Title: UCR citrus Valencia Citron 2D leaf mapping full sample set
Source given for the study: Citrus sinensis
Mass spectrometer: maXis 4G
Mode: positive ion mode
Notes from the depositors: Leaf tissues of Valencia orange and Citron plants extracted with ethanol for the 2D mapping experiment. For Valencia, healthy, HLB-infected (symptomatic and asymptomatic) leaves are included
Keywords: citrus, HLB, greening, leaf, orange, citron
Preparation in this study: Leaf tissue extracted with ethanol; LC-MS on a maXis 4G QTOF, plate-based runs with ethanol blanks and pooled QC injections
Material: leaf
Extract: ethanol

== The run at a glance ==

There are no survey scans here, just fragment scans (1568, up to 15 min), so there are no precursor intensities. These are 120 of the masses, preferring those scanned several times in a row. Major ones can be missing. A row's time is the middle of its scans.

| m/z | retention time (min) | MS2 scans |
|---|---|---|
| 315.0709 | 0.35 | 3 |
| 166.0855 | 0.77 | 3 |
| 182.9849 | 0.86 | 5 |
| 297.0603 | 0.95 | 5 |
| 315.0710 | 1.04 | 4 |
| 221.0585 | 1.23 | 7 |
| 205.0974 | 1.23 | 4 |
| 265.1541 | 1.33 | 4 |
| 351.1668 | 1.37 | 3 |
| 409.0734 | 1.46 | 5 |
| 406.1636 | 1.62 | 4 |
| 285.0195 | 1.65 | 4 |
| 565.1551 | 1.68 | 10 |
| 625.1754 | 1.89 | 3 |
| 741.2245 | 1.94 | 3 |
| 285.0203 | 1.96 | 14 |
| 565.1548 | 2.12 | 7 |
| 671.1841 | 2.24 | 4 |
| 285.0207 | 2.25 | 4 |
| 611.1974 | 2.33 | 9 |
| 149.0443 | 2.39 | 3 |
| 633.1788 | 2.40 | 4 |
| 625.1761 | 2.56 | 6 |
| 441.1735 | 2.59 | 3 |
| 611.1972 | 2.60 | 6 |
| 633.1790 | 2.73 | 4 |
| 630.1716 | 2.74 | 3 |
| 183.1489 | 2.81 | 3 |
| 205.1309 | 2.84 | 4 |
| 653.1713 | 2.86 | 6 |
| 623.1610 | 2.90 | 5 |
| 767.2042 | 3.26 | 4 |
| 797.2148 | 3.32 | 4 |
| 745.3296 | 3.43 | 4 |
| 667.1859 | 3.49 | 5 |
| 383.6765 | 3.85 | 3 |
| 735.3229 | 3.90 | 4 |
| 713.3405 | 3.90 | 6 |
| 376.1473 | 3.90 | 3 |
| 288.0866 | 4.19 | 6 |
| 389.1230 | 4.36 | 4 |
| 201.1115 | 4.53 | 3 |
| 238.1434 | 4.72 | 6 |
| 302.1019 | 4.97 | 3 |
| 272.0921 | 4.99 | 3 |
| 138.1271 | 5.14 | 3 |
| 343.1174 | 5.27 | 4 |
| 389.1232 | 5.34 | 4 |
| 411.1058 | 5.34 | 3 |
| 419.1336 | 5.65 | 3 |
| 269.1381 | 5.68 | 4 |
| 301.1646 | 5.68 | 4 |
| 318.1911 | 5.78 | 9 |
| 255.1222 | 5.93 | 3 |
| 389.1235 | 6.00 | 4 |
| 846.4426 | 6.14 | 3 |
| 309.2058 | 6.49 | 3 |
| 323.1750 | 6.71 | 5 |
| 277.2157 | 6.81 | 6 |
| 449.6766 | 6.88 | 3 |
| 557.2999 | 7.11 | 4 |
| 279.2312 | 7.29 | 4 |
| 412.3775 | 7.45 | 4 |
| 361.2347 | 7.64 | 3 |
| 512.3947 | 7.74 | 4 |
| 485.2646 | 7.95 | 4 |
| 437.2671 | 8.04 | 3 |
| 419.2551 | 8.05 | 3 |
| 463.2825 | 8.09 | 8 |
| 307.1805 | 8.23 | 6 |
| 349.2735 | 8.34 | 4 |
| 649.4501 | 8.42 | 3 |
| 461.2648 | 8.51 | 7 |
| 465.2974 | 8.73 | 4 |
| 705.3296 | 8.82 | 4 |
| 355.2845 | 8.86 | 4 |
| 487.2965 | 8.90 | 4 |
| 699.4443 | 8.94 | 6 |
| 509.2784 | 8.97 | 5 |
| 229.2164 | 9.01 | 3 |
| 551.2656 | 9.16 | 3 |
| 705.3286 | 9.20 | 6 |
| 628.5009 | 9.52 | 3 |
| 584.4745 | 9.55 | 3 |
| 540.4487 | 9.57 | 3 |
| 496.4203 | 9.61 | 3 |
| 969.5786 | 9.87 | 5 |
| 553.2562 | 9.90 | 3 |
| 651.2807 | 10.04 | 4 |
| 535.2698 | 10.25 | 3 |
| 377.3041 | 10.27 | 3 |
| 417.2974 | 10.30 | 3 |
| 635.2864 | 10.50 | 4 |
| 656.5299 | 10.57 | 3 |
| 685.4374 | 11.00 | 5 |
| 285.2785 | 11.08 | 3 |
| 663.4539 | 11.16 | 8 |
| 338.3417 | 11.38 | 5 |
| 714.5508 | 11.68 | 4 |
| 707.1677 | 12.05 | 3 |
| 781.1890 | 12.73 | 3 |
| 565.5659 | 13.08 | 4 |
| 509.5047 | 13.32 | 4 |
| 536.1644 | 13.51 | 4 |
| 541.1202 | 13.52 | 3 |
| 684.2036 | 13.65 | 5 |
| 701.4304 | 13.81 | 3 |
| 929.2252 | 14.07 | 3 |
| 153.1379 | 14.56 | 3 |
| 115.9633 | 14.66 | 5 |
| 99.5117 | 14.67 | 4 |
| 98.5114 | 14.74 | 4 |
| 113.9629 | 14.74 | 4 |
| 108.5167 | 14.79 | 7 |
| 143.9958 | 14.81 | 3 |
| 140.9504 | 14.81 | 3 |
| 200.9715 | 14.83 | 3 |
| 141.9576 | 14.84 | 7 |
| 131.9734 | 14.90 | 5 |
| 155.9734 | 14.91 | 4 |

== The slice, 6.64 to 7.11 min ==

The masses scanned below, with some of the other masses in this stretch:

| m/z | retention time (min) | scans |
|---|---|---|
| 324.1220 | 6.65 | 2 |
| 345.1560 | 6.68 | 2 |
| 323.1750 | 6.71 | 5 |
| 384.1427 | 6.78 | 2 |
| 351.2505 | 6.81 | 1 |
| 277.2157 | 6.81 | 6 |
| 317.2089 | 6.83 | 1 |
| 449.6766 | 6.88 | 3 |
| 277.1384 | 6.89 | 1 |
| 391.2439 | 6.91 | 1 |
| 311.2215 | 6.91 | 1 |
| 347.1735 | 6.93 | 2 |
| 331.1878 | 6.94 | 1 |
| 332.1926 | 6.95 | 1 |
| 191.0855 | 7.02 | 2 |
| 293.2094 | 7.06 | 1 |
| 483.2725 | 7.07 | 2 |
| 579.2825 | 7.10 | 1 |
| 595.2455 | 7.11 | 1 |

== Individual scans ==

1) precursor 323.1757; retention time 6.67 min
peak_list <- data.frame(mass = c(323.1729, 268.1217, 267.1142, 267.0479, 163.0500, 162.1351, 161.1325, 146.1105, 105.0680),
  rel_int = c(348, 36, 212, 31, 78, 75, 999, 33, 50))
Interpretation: Likely formula C20H22N2O2 ([M+H]+, ion C20H23N2O2+). Estimated probability 0.94.
Fragment ions: 161.1325: C12H17+; 163.0500: C8H7N2O2+; 267.1142: C16H15N2O2+ (loss of C4H8); 323.1729: C20H23N2O2+ precursor
Possible structures for C20H22N2O2 [M+H]+ (probability): 4-[2-(4-tert-butylphenyl)ethoxy]-1H-quinazolin-2-one, CC(C)(C)c1ccc(CCOc2nc(=O)[nH]c3ccccc23)cc1 0.10; CC(C)(C)c1ccc(CCOc2ncnc3cc(O)ccc23)cc1 (in silico) 0.05; CC(C)(C)c1ccc(CCn2c(=O)[nH]c3ccccc3c2=O)cc1 (in silico) 0.03; other 0.82

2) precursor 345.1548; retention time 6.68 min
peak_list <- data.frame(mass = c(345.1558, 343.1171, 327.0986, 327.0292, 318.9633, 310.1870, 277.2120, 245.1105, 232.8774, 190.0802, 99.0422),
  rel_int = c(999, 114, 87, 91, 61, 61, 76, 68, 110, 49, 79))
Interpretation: Comes out with scan 1, and the two masses fit one molecule, C20H22N2O2, as [M+H]+ there and [M+Na]+ here. So this ion is probably C20H22N2NaO2+.

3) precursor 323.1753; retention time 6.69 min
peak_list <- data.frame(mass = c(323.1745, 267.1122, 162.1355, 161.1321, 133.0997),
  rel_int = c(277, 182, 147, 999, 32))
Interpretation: Likely formula C20H22N2O2 ([M+H]+, ion C20H23N2O2+). Estimated probability 0.95.
Fragment ions: 161.1321: C12H17+; 267.1122: C16H15N2O2+ (loss of C4H8); 323.1745: C20H23N2O2+ precursor
Possible structures for C20H22N2O2 [M+H]+ (probability): 4-[2-(4-tert-butylphenyl)ethoxy]-1H-quinazolin-2-one, CC(C)(C)c1ccc(CCOc2nc(=O)[nH]c3ccccc23)cc1 0.10; CC(C)(C)c1ccc(CCOc2ncnc3cc(O)ccc23)cc1 (in silico) 0.05; CC(C)(C)c1ccc(CCn2c(=O)[nH]c3ccccc3c2=O)cc1 (in silico) 0.03; other 0.82

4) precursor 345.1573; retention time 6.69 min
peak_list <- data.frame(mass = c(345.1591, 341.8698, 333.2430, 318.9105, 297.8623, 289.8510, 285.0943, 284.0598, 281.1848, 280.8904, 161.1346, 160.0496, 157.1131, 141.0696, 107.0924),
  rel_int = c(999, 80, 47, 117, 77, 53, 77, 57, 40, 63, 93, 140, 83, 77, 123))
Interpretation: Comes out with scan 1, and the two masses fit one molecule, C20H22N2O2, as [M+H]+ there and [M+Na]+ here. That would make the ion C20H22N2NaO2+.

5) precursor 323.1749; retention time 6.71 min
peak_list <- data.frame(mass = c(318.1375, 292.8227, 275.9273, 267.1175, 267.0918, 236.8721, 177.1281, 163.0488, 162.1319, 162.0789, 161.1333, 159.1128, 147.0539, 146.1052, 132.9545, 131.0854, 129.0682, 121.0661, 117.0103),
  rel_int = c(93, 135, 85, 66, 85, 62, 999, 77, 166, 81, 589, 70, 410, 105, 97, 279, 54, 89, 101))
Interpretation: Likely formula C20H22N2O2 ([M+H]+, ion C20H23N2O2+). Estimated probability 0.97. Class: Diazanaphthalenes.
Fragment ions: 129.0682: C10H9+; 131.0854: C10H11+; 147.0539: C8H7N2O+; 159.1128: C7H15N2O2+; 161.1333: C12H17+; 163.0488: C8H7N2O2+; 177.1281: C12H17O+
Possible structures for C20H22N2O2 [M+H]+ (probability): 4-[2-(4-butoxyphenyl)ethoxy]quinazoline, CCCCOc1ccc(CCOc2ncnc3ccccc23)cc1 0.15; CC(C)(C)c1ccc(CCOc2ncnc3ccccc23)c(O)c1 (in silico) 0.09; CC(C)(CO)c1ccc(CCOc2ncnc3ccccc23)cc1 (in silico) 0.07; other 0.69

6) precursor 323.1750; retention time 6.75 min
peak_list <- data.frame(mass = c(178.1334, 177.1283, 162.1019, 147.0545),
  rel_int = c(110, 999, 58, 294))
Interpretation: Ion formula probably C20H23N2O2+. Estimated probability 0.58.
Fragment ions: 147.0545: C8H7N2O+; 177.1283: C12H17O+

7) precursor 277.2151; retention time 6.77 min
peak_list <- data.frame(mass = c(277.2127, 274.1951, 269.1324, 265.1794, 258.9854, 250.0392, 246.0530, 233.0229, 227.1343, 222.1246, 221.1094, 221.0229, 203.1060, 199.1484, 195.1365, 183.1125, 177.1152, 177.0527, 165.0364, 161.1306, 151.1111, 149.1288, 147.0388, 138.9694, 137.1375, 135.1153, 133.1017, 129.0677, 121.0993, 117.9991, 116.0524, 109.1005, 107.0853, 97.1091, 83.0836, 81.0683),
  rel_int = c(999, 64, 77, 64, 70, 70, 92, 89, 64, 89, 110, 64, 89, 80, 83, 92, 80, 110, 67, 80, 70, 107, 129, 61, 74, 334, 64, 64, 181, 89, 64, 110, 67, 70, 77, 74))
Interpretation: Ion formula probably C18H29O2+.

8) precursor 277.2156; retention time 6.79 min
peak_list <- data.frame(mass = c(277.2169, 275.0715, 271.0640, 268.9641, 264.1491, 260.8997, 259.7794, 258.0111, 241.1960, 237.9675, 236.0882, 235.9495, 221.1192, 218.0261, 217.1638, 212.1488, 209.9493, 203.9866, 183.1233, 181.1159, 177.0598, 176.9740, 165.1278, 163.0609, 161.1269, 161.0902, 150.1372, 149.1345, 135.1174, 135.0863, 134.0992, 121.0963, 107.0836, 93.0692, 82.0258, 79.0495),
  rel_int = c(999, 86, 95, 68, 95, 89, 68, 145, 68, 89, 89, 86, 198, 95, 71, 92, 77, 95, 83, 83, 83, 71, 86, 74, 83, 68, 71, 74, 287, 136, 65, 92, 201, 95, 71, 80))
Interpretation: Ion formula probably C18H29O2+.

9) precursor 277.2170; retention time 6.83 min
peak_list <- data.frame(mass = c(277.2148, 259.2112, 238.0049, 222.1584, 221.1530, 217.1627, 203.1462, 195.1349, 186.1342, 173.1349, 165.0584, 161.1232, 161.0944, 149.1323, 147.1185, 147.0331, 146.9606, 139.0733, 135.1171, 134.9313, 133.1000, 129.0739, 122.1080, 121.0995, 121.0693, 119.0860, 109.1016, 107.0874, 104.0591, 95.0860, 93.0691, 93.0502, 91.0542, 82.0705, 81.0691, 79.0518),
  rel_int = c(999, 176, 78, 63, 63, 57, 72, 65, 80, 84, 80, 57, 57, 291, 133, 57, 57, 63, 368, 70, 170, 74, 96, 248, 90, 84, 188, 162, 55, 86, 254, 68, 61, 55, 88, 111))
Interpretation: Ion formula C18H29O2+; adduct and structure open.

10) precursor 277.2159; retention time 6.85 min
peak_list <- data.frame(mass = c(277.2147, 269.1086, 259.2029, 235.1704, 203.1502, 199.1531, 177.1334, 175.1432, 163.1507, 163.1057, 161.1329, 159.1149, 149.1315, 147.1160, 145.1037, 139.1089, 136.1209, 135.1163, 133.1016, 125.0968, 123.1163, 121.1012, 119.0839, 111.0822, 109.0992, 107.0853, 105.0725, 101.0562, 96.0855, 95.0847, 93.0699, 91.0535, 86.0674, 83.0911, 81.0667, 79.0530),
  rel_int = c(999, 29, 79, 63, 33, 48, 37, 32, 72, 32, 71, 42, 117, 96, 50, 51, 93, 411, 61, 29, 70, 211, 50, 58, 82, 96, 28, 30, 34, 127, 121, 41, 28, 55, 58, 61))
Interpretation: Ion formula C18H29O2+; adduct and structure open. Estimated probability 1.00.
Fragment ions: 79.0530: C6H7+; 91.0535: C7H7+; 93.0699: C7H9+; 95.0847: C7H11+; 107.0853: C8H11+; 119.0839: C9H11+; 121.1012: C9H13+; 123.1163: C9H15+; 125.0968: C8H13O+; 133.1016: C10H13+; 135.1163: C10H15+; 147.1160: C11H15+; 149.1315: C11H17+; 161.1329: C12H17+; 235.1704: C15H23O2+ (loss of C3H6); 259.2029: C18H27O+ (loss of H2O); 277.2147: C18H29O2+ precursor

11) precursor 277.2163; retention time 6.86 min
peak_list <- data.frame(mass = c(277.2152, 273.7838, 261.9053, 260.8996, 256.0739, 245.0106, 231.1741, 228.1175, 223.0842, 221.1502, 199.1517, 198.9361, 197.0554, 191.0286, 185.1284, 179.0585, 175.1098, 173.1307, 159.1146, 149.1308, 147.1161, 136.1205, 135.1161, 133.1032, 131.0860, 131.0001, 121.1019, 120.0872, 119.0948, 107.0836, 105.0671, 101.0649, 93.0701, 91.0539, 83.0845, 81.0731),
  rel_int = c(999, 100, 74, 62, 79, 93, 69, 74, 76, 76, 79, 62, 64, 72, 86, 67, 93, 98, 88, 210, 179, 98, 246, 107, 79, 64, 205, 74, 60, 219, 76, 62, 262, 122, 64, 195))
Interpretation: Ion formula C18H29O2+; adduct and structure open.

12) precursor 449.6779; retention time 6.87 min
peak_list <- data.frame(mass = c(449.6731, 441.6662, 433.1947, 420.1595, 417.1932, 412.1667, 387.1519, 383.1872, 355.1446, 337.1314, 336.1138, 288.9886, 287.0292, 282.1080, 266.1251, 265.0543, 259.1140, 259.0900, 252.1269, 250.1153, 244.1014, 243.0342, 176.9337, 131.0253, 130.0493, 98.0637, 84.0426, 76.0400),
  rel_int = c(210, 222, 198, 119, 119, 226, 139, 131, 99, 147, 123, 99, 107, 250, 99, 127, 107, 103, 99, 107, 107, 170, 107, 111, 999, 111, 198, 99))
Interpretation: Low-mass fragments fit 130.0493 C5H8NO3+, 76.0400 C2H6NO2+. Formula: undetermined. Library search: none.

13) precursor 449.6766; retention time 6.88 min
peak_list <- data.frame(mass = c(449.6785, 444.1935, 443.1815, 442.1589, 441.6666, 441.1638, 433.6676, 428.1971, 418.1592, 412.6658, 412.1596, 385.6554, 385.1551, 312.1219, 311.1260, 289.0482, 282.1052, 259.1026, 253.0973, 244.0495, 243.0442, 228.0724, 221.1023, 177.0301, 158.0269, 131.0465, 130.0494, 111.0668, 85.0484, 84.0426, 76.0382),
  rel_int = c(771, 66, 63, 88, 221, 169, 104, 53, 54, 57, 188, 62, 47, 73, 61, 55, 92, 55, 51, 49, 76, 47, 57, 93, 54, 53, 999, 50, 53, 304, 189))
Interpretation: Low-mass fragments fit 130.0494 C5H8NO3+, 76.0382 C2H6NO2+. Formula: undetermined. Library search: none.

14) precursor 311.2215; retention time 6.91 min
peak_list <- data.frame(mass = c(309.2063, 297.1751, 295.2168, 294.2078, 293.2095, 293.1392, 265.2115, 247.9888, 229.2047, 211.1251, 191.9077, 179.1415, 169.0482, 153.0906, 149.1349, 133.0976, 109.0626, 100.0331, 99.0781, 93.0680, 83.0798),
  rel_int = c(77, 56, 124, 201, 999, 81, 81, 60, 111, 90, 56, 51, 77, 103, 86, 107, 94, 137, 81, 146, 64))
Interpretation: Likely formula C18H30O4 ([M+H]+, ion C18H31O4+). Estimated probability 0.95.
Fragment ions: 153.0906: C9H13O2+; 169.0482: C8H9O4+; 179.1415: C12H19O+; 293.2095: C18H29O3+ (loss of H2O)

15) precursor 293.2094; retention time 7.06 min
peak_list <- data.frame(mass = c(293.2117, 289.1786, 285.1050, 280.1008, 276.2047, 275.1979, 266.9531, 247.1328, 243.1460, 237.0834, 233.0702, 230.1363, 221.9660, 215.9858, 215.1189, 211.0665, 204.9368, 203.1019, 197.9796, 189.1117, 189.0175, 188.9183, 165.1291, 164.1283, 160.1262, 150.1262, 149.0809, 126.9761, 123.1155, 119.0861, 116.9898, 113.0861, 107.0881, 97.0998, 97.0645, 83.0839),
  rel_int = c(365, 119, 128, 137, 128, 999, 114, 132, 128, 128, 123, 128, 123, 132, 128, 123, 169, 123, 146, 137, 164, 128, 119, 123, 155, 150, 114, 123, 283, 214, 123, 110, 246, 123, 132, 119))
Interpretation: Ion formula probably C18H29O3+. Some main peaks are unassigned, so the spectrum may be mixed.

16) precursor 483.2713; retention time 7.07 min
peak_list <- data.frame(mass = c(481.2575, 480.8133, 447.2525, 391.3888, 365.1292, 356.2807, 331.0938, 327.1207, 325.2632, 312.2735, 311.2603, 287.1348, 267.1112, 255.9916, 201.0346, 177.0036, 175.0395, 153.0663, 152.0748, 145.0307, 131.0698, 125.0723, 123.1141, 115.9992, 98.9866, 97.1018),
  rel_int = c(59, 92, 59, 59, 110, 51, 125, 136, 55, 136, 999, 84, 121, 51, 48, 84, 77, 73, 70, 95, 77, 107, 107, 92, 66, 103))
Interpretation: Ion formula C22H44O9P+; adduct and structure open. This scan alone may not settle the call.

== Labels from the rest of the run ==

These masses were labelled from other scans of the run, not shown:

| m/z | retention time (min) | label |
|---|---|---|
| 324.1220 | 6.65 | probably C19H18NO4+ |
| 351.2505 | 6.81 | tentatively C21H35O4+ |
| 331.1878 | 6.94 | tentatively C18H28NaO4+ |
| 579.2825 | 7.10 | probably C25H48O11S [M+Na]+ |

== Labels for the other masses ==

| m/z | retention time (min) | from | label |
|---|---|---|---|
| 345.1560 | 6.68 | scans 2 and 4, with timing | probably [M+Na]+ of the molecule that gives 323.1750 (C20H22N2O2) |
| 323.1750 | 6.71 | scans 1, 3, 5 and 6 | probably C20H22N2O2 [M+H]+ |
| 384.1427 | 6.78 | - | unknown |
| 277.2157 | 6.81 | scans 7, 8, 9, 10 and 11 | tentatively C18H29O2+ |
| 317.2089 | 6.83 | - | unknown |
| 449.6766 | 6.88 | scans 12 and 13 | unknown |
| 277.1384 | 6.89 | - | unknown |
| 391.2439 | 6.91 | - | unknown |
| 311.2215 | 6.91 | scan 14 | probably C18H30O4 [M+H]+ |
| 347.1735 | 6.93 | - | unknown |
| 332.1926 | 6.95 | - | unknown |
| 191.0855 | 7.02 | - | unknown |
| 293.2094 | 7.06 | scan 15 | tentatively C18H29O3+ (the spectrum may be mixed) |
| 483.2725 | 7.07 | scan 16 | probably C22H44O9P+ |
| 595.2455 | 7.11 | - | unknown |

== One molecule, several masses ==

- At 6.71 min, 2 masses probably come from one molecule, C20H22N2O2: 323.1750 [M+H]+ and 345.1560 [M+Na]+.